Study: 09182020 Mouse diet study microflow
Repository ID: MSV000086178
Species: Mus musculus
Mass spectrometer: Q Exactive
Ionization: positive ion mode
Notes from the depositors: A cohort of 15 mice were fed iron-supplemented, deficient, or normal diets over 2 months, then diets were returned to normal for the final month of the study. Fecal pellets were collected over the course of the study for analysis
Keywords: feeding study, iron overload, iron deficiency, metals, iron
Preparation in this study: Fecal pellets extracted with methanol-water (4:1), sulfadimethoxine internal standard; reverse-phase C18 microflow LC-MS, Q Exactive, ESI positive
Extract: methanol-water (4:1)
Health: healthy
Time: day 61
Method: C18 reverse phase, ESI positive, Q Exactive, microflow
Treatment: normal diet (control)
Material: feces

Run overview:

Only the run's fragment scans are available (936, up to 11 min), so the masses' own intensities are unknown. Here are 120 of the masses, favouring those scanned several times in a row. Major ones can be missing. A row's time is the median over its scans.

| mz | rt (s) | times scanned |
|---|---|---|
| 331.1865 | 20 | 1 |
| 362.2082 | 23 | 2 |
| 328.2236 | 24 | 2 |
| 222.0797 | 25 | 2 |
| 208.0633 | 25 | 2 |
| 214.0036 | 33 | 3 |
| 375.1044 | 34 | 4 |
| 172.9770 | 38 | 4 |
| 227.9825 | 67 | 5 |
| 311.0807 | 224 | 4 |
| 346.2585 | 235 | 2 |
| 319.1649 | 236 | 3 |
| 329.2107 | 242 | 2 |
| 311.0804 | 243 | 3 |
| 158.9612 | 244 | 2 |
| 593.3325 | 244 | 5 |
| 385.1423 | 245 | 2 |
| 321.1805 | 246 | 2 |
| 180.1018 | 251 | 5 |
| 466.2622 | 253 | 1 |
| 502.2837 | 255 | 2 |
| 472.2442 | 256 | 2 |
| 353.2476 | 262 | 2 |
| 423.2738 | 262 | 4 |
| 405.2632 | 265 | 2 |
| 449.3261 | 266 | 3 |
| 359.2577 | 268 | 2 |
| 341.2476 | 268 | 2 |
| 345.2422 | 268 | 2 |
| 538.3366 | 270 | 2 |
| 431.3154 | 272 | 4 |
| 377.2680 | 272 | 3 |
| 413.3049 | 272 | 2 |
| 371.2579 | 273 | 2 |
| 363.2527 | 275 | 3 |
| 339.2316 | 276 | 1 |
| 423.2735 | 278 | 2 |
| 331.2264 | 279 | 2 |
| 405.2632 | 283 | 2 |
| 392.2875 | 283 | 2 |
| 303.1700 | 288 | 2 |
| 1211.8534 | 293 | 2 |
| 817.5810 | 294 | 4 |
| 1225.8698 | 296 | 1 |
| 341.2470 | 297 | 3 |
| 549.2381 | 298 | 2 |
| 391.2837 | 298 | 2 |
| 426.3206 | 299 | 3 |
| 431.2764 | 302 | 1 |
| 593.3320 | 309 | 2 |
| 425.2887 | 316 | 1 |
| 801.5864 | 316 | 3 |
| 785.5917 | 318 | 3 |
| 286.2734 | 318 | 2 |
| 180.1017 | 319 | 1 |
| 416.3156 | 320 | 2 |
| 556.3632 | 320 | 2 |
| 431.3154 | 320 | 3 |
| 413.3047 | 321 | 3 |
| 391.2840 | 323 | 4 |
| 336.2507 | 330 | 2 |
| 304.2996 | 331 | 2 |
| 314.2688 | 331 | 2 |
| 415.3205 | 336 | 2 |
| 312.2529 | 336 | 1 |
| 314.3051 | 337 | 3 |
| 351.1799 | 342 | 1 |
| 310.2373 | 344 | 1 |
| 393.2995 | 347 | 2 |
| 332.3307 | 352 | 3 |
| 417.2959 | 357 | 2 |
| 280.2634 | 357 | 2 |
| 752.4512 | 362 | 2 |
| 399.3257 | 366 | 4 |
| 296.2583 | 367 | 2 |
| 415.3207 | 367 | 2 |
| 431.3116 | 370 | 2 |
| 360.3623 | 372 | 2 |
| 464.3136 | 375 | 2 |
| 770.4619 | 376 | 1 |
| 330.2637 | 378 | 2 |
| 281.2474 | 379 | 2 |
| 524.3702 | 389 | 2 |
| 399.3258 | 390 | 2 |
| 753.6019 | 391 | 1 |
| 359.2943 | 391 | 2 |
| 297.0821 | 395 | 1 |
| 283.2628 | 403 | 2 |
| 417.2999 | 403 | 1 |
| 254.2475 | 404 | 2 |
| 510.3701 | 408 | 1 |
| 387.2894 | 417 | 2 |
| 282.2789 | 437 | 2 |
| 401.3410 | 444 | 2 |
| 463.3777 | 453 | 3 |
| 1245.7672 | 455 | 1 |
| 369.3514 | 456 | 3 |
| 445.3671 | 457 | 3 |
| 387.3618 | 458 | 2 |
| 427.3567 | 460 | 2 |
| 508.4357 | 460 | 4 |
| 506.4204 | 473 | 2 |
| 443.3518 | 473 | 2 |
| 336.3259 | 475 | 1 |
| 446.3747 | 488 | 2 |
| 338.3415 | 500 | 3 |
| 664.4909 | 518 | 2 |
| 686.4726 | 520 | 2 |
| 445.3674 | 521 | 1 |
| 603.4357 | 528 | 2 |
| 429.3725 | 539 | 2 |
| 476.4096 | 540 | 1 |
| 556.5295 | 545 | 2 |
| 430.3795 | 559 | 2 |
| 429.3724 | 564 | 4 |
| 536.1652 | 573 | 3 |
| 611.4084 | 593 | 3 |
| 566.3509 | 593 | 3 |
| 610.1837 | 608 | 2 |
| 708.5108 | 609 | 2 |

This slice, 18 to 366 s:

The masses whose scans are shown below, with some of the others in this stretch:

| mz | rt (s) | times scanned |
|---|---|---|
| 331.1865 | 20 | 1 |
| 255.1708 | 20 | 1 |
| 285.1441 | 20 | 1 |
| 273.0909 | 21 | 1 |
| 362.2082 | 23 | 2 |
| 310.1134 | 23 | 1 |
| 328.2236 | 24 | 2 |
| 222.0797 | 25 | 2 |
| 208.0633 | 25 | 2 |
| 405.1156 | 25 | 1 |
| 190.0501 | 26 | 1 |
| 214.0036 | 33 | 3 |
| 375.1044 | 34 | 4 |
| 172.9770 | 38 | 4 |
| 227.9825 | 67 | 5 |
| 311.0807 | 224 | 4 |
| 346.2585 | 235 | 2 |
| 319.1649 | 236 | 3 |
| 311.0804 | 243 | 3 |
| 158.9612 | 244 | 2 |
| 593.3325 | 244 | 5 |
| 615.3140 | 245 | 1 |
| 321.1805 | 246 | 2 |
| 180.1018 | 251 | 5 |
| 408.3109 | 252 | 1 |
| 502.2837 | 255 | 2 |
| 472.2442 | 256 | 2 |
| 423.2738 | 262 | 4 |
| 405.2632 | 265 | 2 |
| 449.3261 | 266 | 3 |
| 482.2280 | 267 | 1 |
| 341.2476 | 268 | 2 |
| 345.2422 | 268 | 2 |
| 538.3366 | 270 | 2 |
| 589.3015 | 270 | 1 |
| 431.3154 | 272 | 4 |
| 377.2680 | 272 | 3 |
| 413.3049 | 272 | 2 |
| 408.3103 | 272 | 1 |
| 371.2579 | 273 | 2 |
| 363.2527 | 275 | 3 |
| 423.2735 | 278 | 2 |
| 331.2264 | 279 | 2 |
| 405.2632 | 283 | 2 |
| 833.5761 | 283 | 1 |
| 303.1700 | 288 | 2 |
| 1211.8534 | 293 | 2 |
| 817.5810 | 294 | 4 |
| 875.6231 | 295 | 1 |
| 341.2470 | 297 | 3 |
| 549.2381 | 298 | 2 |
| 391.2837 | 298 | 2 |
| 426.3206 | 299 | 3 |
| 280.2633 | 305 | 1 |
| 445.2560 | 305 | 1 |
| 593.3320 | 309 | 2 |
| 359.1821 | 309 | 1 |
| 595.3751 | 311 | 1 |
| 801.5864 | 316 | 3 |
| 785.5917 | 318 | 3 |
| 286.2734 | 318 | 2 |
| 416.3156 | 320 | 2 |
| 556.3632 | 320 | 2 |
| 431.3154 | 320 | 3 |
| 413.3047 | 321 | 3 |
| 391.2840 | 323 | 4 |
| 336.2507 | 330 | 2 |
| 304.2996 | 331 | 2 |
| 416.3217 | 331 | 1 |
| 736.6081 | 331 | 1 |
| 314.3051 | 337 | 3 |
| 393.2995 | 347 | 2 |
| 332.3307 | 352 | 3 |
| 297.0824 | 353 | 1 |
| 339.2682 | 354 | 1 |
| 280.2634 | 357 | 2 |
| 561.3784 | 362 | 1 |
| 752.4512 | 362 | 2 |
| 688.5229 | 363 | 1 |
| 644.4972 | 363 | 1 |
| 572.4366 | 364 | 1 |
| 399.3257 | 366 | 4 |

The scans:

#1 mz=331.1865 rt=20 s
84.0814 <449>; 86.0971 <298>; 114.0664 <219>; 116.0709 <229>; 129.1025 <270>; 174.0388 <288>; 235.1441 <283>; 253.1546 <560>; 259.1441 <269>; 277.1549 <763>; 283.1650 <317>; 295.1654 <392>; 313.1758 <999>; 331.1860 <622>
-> C15H27N2O6+; most likely C15H26N2O6 as [M+H]+. No structure assigned.
Peak formulas, by exact mass: 84.0814: C5H10N+; 86.0971: C5H12N+; 116.0709: C5H10NO2+; 129.1025: C6H13N2O+; 235.1441: C13H19N2O2+; 253.1546: C13H21N2O3+; 259.1441: C15H19N2O2+; 277.1549: C15H21N2O3+; 283.1650: C14H23N2O4+; 295.1654: C15H23N2O4+; 313.1758: C15H25N2O5+; 331.1860: C15H27N2O6+ precursor

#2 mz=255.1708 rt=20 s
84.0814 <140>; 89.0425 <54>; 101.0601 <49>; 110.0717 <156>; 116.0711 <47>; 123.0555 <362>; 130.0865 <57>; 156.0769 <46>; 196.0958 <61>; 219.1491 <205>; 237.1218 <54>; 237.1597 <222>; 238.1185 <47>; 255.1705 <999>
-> Precursor loses H2O to 237.1597, 2 H2O to 219.1491. Ranked ion formulas (unconfirmed): C13H23N2O3+ 0.65. Top candidate: [M+H]+ of C13H22N2O3. Under C13H23N2O3+: assigned ions: 237.1597 C13H21N2O2+, 219.1491 C13H19N2O+, 130.0865 C6H12NO2+, 123.0555 C6H7N2O+, 116.0711 C5H10NO2+, 101.0601 C5H9O2+, 84.0814 C5H10N+. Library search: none.

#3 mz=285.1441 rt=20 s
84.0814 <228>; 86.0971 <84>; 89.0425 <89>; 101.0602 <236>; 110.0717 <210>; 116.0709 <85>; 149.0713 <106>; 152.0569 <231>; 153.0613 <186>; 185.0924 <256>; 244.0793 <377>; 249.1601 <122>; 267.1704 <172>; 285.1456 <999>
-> By mass alone: 116.0709 C5H10NO2+, 110.0717 C5H8N3+, 101.0602 C5H9O2+, 86.0971 C5H12N+, 84.0814 C5H10N+. Commonly read as 110.0717 (histidine immonium), 86.0971 (leucine or isoleucine immonium), 84.0814 (lysine or pipecolate immonium), though other structures fit. No formula scored well. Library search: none.

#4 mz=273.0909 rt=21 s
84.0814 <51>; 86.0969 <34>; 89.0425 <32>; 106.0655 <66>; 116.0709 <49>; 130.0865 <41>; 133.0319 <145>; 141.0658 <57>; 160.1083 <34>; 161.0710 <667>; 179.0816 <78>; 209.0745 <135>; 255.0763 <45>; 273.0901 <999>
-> C11H17N2O4S+; most likely C11H16N2O4S as [M+H]+. No structure assigned. This scan alone may not settle the call.
Peak formulas, by exact mass: 84.0814: C5H10N+; 86.0969: C5H12N+; 89.0425: C4H9S+; 106.0655: C7H8N+; 116.0709: C5H10NO2+; 130.0865: C6H12NO2+; 133.0319: C5H9O2S+; 141.0658: C6H9N2O2+; 161.0710: C9H9N2O+; 179.0816: C9H11N2O2+; 209.0745: C10H13N2OS+; 273.0901: C11H17N2O4S+ precursor

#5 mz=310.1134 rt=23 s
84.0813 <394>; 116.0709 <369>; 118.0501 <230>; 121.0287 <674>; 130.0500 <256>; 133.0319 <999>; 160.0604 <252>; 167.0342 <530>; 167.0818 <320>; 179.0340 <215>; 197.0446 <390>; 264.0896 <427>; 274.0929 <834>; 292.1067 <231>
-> Composition C11H20NO9+; not identified further. Class: Organooxygen compounds.
Peak formulas, by exact mass: 84.0813: C5H10N+; 116.0709: C5H10NO2+; 118.0501: C4H8NO3+; 121.0287: C7H5O2+; 130.0500: C5H8NO3+; 160.0604: C6H10NO4+; 167.0342: C8H7O4+; 179.0340: C9H7O4+; 197.0446: C9H9O5+; 274.0929: C11H16NO7+

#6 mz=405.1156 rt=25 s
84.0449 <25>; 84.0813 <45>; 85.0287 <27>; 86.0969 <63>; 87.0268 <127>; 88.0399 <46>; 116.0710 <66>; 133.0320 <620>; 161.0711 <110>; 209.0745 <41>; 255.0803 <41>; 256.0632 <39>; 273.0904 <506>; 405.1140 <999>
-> By mass alone: 116.0710 C5H10NO2+, 88.0399 C3H6NO2+, 86.0969 C5H12N+, 84.0813 C5H10N+. No formula scored well. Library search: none.

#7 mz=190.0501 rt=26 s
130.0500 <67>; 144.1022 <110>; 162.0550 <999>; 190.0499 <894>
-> C10H8NO3+; most likely C10H7NO3 as [M+H]+. No structure assigned.
Peak formulas, by exact mass: 162.0550: C9H8NO2+; 190.0499: C10H8NO3+ precursor
Candidates for C10H7NO3 [M+H]+, with the chance of each: Kynurenic acid, O=C(O)c1cc(=O)c2ccccc2[nH]1 (35%); 8-hydroxy-2-quinolinecarboxylic acid, O=C(O)c1ccc2cccc(O)c2n1 (4%); none of these (61%)

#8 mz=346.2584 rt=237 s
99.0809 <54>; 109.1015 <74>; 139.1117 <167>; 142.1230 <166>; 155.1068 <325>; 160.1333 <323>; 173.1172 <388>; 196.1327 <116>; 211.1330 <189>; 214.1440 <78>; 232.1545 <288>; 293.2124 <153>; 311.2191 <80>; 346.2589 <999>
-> C18H36NO5+; most likely C18H35NO5 as [M+H]+. No structure assigned.
Peak formulas, by exact mass: 99.0809: C6H11O+; 109.1015: C8H13+; 139.1117: C9H15O+; 142.1230: C8H16NO+; 155.1068: C9H15O2+; 160.1333: C8H18NO2+; 173.1172: C9H17O3+; 214.1440: C11H20NO3+; 232.1545: C11H22NO4+; 293.2124: C18H29O3+; 346.2589: C18H36NO5+ precursor

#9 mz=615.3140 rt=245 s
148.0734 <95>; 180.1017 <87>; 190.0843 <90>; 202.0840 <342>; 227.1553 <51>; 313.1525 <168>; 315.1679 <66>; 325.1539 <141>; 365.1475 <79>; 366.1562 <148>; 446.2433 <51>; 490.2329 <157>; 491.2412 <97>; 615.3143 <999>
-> Tentatively Urobilinogen, CCC1=C(C)C(Cc2[nH]c(Cc3[nH]c(CC4NC(=O)C(C)=C4CC)c(C)c3CCC(=O)O)c(CCC(=O)O)c2C)NC1=O (C33H44N4O6, [M+Na]+).
Peak formulas, by exact mass: 148.0734: C7H11NNaO+; 180.1017: C10H14NO2+; 190.0843: C9H13NNaO2+; 202.0840: C10H13NNaO2+; 227.1553: C15H19N2+; 313.1525: C16H22N2NaO3+; 315.1679: C16H24N2NaO3+; 325.1539: C19H21N2O3+; 365.1475: C19H22N2NaO4+; 366.1562: C19H23N2NaO4+•; 491.2412: C28H36NaO6+; 615.3143: C33H44N4NaO6+ precursor
Candidates for C33H44N4O6 [M+Na]+, with the chance of each: Urobilinogen, CCC1=C(C)C(Cc2[nH]c(Cc3[nH]c(CC4NC(=O)C(C)=C4CC)c(C)c3CCC(=O)O)c(CCC(=O)O)c2C)NC1=O (59%); CCC1=C(C)C(Cc2[nH]c(Cc3[nH]c(CC4NC(=O)C(CC)=C4C)c(C)c3CCC(=O)O)c(CCC(=O)O)c2C)NC1=O (4%); none of these (37%)

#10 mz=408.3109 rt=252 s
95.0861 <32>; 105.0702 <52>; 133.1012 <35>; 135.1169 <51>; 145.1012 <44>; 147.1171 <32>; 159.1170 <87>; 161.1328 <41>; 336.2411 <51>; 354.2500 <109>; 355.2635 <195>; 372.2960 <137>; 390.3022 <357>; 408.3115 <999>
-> Composition C24H42NO4+; not identified further.

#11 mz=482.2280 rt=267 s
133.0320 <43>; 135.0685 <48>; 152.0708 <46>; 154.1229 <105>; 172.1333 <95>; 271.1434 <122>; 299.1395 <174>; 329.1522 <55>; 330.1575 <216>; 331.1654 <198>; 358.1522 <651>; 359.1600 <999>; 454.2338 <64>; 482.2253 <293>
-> C26H32N3O6+; most likely C26H31N3O6 as [M+H]+. No structure assigned. Class: Tetrapyrroles and derivatives.
Peak formulas, by exact mass: 152.0708: C8H10NO2+; 154.1229: C9H16NO+; 172.1333: C9H18NO2+; 271.1434: C16H19N2O2+; 299.1395: C17H19N2O3+; 330.1575: C18H22N2O4+•; 331.1654: C18H23N2O4+; 358.1522: C19H22N2O5+•; 359.1600: C19H23N2O5+; 454.2338: C25H32N3O5+; 482.2253: C26H32N3O6+ precursor

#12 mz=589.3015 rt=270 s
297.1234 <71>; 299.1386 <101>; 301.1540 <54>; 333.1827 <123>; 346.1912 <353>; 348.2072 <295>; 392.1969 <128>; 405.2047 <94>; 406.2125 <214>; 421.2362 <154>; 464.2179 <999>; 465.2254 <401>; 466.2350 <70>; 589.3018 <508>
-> C33H41N4O6+; most likely C33H40N4O6 as [M+H]+. No structure assigned.
Peak formulas, by exact mass: 297.1234: C17H17N2O3+; 299.1386: C17H19N2O3+; 301.1540: C17H21N2O3+; 333.1827: C21H23N3O+•; 346.1912: C22H24N3O+; 348.2072: C22H26N3O+; 392.1969: C23H26N3O3+; 406.2125: C24H28N3O3+; 421.2362: C25H31N3O3+•; 464.2179: C26H30N3O5+; 465.2254: C26H31N3O5+•; 466.2350: C26H32N3O5+; 589.3018: C33H41N4O6+ precursor
Candidates for C33H40N4O6 [M+H]+, with the chance of each: CC=C1C(=CC2=NC(=Cc3[nH]c(CC4NC(=O)C(CC)=C4C)c(C)c3CCC(=O)O)C(CCC(=O)O)=C2C)NC(=O)C1C (in silico) (10%); none of these (90%)

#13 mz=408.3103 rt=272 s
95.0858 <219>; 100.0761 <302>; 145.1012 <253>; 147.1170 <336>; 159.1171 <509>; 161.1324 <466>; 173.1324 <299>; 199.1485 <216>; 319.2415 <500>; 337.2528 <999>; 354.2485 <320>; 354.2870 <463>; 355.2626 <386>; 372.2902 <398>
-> C24H42NO4+; most likely C24H41NO4 as [M+H]+. No structure assigned.
Peak formulas, by exact mass: 95.0858: C7H11+; 100.0761: C5H10NO+; 145.1012: C11H13+; 147.1170: C11H15+; 159.1171: C12H15+; 161.1324: C12H17+; 173.1324: C13H17+; 199.1485: C15H19+; 319.2415: C24H31+; 337.2528: C24H33O+; 355.2626: C24H35O2+; 372.2902: C24H38NO2+
Candidates for C24H41NO4 [M+H]+, with the chance of each: CC(CCC(N)=O)C1CCC2C3C(O)C(O)C4CC(O)CCC4(C)C3CCC12C (in silico) (13%); CC(CCC(N)=O)C1CCC2C3C(O)CC4CC(O)CCC4(C)C3CC(O)C12C (4%); none of these (83%)

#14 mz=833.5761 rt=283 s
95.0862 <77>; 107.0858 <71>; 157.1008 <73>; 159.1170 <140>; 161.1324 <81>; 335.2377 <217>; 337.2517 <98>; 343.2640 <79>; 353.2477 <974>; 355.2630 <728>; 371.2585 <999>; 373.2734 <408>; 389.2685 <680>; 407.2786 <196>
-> By mass alone: 161.1324 C12H17+, 159.1170 C12H15+, 157.1008 C12H13+, 107.0858 C8H11+, 95.0862 C7H11+. No formula scored well. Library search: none.

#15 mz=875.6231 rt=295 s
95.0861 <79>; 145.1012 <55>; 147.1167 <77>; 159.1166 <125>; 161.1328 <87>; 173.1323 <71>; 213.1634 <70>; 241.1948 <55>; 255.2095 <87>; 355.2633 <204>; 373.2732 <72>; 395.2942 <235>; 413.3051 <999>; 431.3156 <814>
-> By mass alone: 173.1323 C13H17+, 161.1328 C12H17+, 159.1166 C12H15+, 147.1167 C11H15+, 145.1012 C11H13+, 95.0861 C7H11+. No formula scored well. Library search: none.

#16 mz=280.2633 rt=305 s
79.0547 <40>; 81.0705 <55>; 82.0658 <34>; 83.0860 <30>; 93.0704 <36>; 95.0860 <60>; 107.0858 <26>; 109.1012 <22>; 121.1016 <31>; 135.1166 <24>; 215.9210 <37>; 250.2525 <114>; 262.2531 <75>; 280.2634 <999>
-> A weak lead: SPB 18:2;O2, C18H35NO2, [M+H-H2O]+.
Peak formulas, by exact mass: 79.0547: C6H7+; 81.0705: C6H9+; 82.0658: C5H8N+; 83.0860: C6H11+; 93.0704: C7H9+; 95.0860: C7H11+; 107.0858: C8H11+; 109.1012: C8H13+; 135.1166: C10H15+; 250.2525: C17H32N+; 262.2531: C18H32N+; 280.2634: C18H34NO+ precursor

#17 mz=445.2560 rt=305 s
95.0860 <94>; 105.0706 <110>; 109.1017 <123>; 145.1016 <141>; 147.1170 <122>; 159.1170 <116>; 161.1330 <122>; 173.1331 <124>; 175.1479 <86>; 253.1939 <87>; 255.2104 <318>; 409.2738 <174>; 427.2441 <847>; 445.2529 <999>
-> By mass alone: 173.1331 C13H17+, 161.1330 C12H17+, 159.1170 C12H15+, 147.1170 C11H15+, 145.1016 C11H13+, 109.1017 C8H13+, 95.0860 C7H11+. No formula scored well. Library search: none.

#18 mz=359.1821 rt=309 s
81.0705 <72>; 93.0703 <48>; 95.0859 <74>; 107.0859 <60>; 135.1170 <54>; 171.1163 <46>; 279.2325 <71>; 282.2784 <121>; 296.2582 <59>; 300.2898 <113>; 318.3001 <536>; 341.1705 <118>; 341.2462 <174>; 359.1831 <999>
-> Ion formula probably C19H28NaO5+. This ion alone may not settle the call.

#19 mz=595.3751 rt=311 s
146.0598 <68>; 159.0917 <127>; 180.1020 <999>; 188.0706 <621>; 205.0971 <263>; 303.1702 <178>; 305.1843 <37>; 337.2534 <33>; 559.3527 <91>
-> [M+H]+ of C35H50N2O6; probably Trp-CA, CC(CCC(=O)NC(Cc1c[nH]c2ccccc12)C(=O)O)C1CCC2C3C(O)CC4CC(O)CCC4(C)C3CC(O)C12C or a near isomer.
Peak formulas, by exact mass: 146.0598: C9H8NO+; 159.0917: C10H11N2+; 180.1020: C10H14NO2+; 188.0706: C11H10NO2+; 205.0971: C11H13N2O2+; 303.1702: C17H23N2O3+; 559.3527: C35H47N2O4+
Candidates for C35H50N2O6 [M+H]+, with the chance of each: Trp-CA, CC(CCC(=O)NC(Cc1c[nH]c2ccccc12)C(=O)O)C1CCC2C3C(O)CC4CC(O)CCC4(C)C3CC(O)C12C (21%); none of these (79%)

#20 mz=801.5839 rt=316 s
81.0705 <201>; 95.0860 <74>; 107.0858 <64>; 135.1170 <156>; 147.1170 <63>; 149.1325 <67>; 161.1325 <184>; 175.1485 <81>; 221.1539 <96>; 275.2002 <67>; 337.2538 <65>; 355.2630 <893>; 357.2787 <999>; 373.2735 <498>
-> By mass alone: 161.1325 C12H17+, 149.1325 C11H17+, 147.1170 C11H15+, 135.1170 C10H15+, 107.0858 C8H11+, 95.0860 C7H11+, 81.0705 C6H9+. No formula scored well. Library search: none.

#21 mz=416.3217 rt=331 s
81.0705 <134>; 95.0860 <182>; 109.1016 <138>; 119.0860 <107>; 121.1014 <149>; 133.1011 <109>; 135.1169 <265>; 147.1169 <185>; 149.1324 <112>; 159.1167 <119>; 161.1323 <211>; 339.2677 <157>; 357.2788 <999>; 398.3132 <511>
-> By mass alone: 161.1323 C12H17+, 159.1167 C12H15+, 149.1324 C11H17+, 147.1169 C11H15+, 135.1169 C10H15+, 133.1011 C10H13+, 119.0860 C9H11+, 109.1016 C8H13+, 95.0860 C7H11+, 81.0705 C6H9+. No formula scored well. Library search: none.

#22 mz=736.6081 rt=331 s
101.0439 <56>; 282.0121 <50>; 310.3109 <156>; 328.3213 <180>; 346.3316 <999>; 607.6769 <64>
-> Likely the lipid HexCer 38:2;O2 (C44H83NO8, [M+H-H2O]+).
Peak formulas, by exact mass: 310.3109: C20H40NO+; 328.3213: C20H42NO2+; 346.3316: C20H44NO3+

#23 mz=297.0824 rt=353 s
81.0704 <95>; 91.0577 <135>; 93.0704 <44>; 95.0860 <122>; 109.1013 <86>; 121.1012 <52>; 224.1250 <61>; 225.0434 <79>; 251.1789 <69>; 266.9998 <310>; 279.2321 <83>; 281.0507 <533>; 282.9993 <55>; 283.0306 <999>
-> Probably not a sample metabolite as such: iron adduct ion, FeC10H25O4S+.

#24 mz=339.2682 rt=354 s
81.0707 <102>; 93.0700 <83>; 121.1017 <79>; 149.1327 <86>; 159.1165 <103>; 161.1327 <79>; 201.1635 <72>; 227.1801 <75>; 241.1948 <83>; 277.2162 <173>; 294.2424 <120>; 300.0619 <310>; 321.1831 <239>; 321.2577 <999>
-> Ion formula probably C24H35O+.
Peak formulas, by exact mass: 81.0707: C6H9+; 93.0700: C7H9+; 149.1327: C11H17+; 159.1165: C12H15+; 161.1327: C12H17+; 201.1635: C15H21+; 227.1801: C17H23+; 241.1948: C18H25+; 321.2577: C24H33+
Candidates for C24H34O [M+H]+, with the chance of each: CC12CCC3C(CCC4CC(=C5C=CC=C5)CCC43C)C1CCC2O (20%); none of these (80%)

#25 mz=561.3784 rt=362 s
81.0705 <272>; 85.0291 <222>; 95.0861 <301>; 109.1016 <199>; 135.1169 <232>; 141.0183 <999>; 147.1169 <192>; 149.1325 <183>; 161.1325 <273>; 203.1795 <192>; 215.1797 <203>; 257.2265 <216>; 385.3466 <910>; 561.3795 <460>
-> Ion formula probably C33H53O7+.
Peak formulas, by exact mass: 81.0705: C6H9+; 85.0291: C4H5O2+; 95.0861: C7H11+; 109.1016: C8H13+; 135.1169: C10H15+; 141.0183: C6H5O4+; 147.1169: C11H15+; 149.1325: C11H17+; 161.1325: C12H17+; 203.1795: C15H23+; 215.1797: C16H23+; 257.2265: C19H29+; 385.3466: C27H45O+; 561.3795: C33H53O7+ precursor

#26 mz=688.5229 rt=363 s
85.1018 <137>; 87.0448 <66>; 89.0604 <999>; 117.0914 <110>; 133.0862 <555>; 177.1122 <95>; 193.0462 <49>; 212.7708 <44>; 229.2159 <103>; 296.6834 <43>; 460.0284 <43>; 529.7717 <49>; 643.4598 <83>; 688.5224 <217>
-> C34H74NO12+; most likely C34H70O12 as [M+NH4]+. No structure assigned.
Peak formulas, by exact mass: 85.1018: C6H13+; 87.0448: C4H7O2+; 89.0604: C4H9O2+; 117.0914: C6H13O2+; 133.0862: C6H13O3+; 177.1122: C8H17O4+; 229.2159: C14H29O2+; 688.5224: C34H74NO12+ precursor
Candidates for C34H70O12 [M+NH4]+, with the chance of each: CCCCCCCCCCCCOCCOCCOCCOCCOCCOCCOCCOCCOCCOCCOCCO (36%); CCCCCCCCCCC(C)OCCOCCOCCOCCOCCOCCOCCOCCOCCOCCOCCO (in silico) (4%); none of these (60%)

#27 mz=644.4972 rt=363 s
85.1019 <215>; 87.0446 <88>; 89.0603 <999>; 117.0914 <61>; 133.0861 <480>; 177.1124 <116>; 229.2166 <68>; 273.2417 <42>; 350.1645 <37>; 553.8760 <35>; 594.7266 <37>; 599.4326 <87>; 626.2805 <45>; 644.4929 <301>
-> Tentatively CCCCCCCCCCCCOCCOCCOCCOCCOCCOCCOCCOCCOCCOCCO or a related isomer (C32H66O11, [M+NH4]+).
Peak formulas, by exact mass: 85.1019: C6H13+; 87.0446: C4H7O2+; 89.0603: C4H9O2+; 117.0914: C6H13O2+; 133.0861: C6H13O3+; 177.1124: C8H17O4+; 229.2166: C14H29O2+; 644.4929: C32H70NO11+ precursor

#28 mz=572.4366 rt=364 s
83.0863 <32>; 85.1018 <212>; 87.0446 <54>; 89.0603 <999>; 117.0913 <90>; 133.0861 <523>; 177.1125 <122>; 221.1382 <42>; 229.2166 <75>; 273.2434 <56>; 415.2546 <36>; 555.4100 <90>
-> Tentatively CCCCCCCCCCOCCOCCOCCOCCOCCOCCOCCOCCOCCO or a related isomer (C28H58O10, [M+NH4]+). Class: Organooxygen compounds.
Peak formulas, by exact mass: 85.1018: C6H13+; 87.0446: C4H7O2+; 89.0603: C4H9O2+; 117.0913: C6H13O2+; 133.0861: C6H13O3+; 177.1125: C8H17O4+; 221.1382: C10H21O5+; 229.2166: C14H29O2+; 273.2434: C16H33O3+; 555.4100: C28H59O10+

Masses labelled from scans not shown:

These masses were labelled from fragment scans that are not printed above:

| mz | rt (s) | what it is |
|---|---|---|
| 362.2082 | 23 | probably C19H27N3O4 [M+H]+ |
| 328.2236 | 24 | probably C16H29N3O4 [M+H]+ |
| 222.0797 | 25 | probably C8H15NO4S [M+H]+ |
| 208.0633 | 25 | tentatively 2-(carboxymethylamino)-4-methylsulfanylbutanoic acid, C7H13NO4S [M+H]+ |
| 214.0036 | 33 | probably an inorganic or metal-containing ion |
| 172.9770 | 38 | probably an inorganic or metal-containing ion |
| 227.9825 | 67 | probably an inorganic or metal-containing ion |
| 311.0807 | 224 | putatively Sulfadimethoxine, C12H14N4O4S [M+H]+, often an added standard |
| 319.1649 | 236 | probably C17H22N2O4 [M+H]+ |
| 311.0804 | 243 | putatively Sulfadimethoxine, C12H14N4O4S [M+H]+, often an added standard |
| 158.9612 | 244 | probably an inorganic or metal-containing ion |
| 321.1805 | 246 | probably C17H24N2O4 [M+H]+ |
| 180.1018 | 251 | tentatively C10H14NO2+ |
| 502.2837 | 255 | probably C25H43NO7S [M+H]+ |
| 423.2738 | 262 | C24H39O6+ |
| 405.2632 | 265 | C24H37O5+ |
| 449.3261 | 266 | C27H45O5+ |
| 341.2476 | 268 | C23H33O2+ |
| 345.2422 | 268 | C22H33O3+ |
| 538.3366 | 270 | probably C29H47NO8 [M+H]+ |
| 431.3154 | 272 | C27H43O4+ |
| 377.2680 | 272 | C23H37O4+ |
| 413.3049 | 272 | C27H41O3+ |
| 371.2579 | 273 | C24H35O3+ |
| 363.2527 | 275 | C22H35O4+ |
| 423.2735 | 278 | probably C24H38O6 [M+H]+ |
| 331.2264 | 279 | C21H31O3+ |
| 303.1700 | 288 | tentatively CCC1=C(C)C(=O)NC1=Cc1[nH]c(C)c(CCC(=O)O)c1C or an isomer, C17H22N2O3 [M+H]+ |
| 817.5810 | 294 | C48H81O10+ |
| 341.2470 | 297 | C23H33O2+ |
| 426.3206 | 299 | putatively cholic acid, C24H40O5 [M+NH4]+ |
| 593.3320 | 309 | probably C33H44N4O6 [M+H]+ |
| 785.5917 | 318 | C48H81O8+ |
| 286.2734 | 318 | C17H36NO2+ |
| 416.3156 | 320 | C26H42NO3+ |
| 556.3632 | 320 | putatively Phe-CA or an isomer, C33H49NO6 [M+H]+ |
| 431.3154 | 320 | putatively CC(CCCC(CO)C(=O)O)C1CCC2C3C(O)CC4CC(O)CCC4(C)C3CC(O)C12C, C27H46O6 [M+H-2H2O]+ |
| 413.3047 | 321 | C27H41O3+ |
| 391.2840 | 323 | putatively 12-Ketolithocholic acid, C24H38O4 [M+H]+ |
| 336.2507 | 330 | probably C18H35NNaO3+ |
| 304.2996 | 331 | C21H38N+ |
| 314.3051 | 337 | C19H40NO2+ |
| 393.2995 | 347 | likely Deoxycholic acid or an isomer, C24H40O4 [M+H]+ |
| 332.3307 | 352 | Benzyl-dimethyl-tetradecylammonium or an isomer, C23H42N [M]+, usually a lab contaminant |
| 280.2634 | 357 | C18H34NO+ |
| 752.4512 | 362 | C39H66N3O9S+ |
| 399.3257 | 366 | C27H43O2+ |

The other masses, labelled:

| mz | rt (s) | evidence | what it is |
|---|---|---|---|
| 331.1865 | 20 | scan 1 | probably C15H26N2O6 [M+H]+ |
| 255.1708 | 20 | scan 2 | unknown |
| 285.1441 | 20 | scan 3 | unknown |
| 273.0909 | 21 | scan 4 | probably C11H16N2O4S [M+H]+ |
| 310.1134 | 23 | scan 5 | C11H20NO9+ |
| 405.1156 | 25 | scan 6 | unknown |
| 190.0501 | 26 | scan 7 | probably C10H7NO3 [M+H]+ |
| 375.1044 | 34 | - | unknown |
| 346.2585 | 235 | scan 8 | probably C18H35NO5 [M+H]+ |
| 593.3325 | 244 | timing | probably [M+H]+ of the molecule that gives 615.3140 (tentatively Urobilinogen) |
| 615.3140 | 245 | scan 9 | tentatively Urobilinogen, C33H44N4O6 [M+Na]+ |
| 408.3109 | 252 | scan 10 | probably C24H42NO4+ |
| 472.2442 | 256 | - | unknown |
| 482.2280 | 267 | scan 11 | probably C26H31N3O6 [M+H]+ |
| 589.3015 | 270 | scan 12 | probably C33H40N4O6 [M+H]+ |
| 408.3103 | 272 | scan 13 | probably C24H41NO4 [M+H]+ |
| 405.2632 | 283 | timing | probably [M+H-H2O]+ of the molecule that gives 423.2735 (C24H38O6) |
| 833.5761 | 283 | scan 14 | unknown |
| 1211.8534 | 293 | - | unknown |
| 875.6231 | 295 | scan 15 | unknown |
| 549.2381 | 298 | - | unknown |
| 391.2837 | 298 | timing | probably [M+H-H2O]+ of the molecule that gives 426.3206 (putatively cholic acid) |
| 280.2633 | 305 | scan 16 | tentatively SPB 18:2;O2, C18H35NO2 [M+H-H2O]+ |
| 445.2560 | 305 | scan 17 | unknown |
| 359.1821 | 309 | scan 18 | tentatively C19H28NaO5+ |
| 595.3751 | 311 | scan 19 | likely Trp-CA or an isomer, C35H50N2O6 [M+H]+ |
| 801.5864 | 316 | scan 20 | unknown |
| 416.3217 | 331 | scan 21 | unknown |
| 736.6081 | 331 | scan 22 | likely HexCer 38:2;O2, C44H83NO8 [M+H-H2O]+ |
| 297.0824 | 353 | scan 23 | probably an iron adduct ion |
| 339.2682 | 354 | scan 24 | tentatively C24H35O+ |
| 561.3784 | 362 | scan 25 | tentatively C33H53O7+ |
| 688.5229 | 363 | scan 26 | probably C34H70O12 [M+NH4]+, in a PEG-type series, so probably a contaminant |
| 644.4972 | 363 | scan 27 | tentatively CCCCCCCCCCCCOCCOCCOCCOCCOCCOCCOCCOCCOCCOCCO or an isomer, C32H66O11 [M+NH4]+, usually a lab contaminant |
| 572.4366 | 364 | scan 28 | tentatively CCCCCCCCCCOCCOCCOCCOCCOCCOCCOCCOCCOCCO or an isomer, C28H58O10 [M+NH4]+, usually a lab contaminant |

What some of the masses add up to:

- At 245 s, 2 masses probably come from one molecule, tentatively Urobilinogen (C33H44N4O6): 615.3140 [M+Na]+ and 593.3325 [M+H]+.
- At 278 s, 2 masses probably come from one molecule, C24H38O6: 423.2735 [M+H]+ and 405.2632 [M+H-H2O]+.
- At 299 s, 2 masses probably come from one molecule, putatively cholic acid (C24H40O5): 426.3206 [M+NH4]+ and 391.2837 [M+H-H2O]+.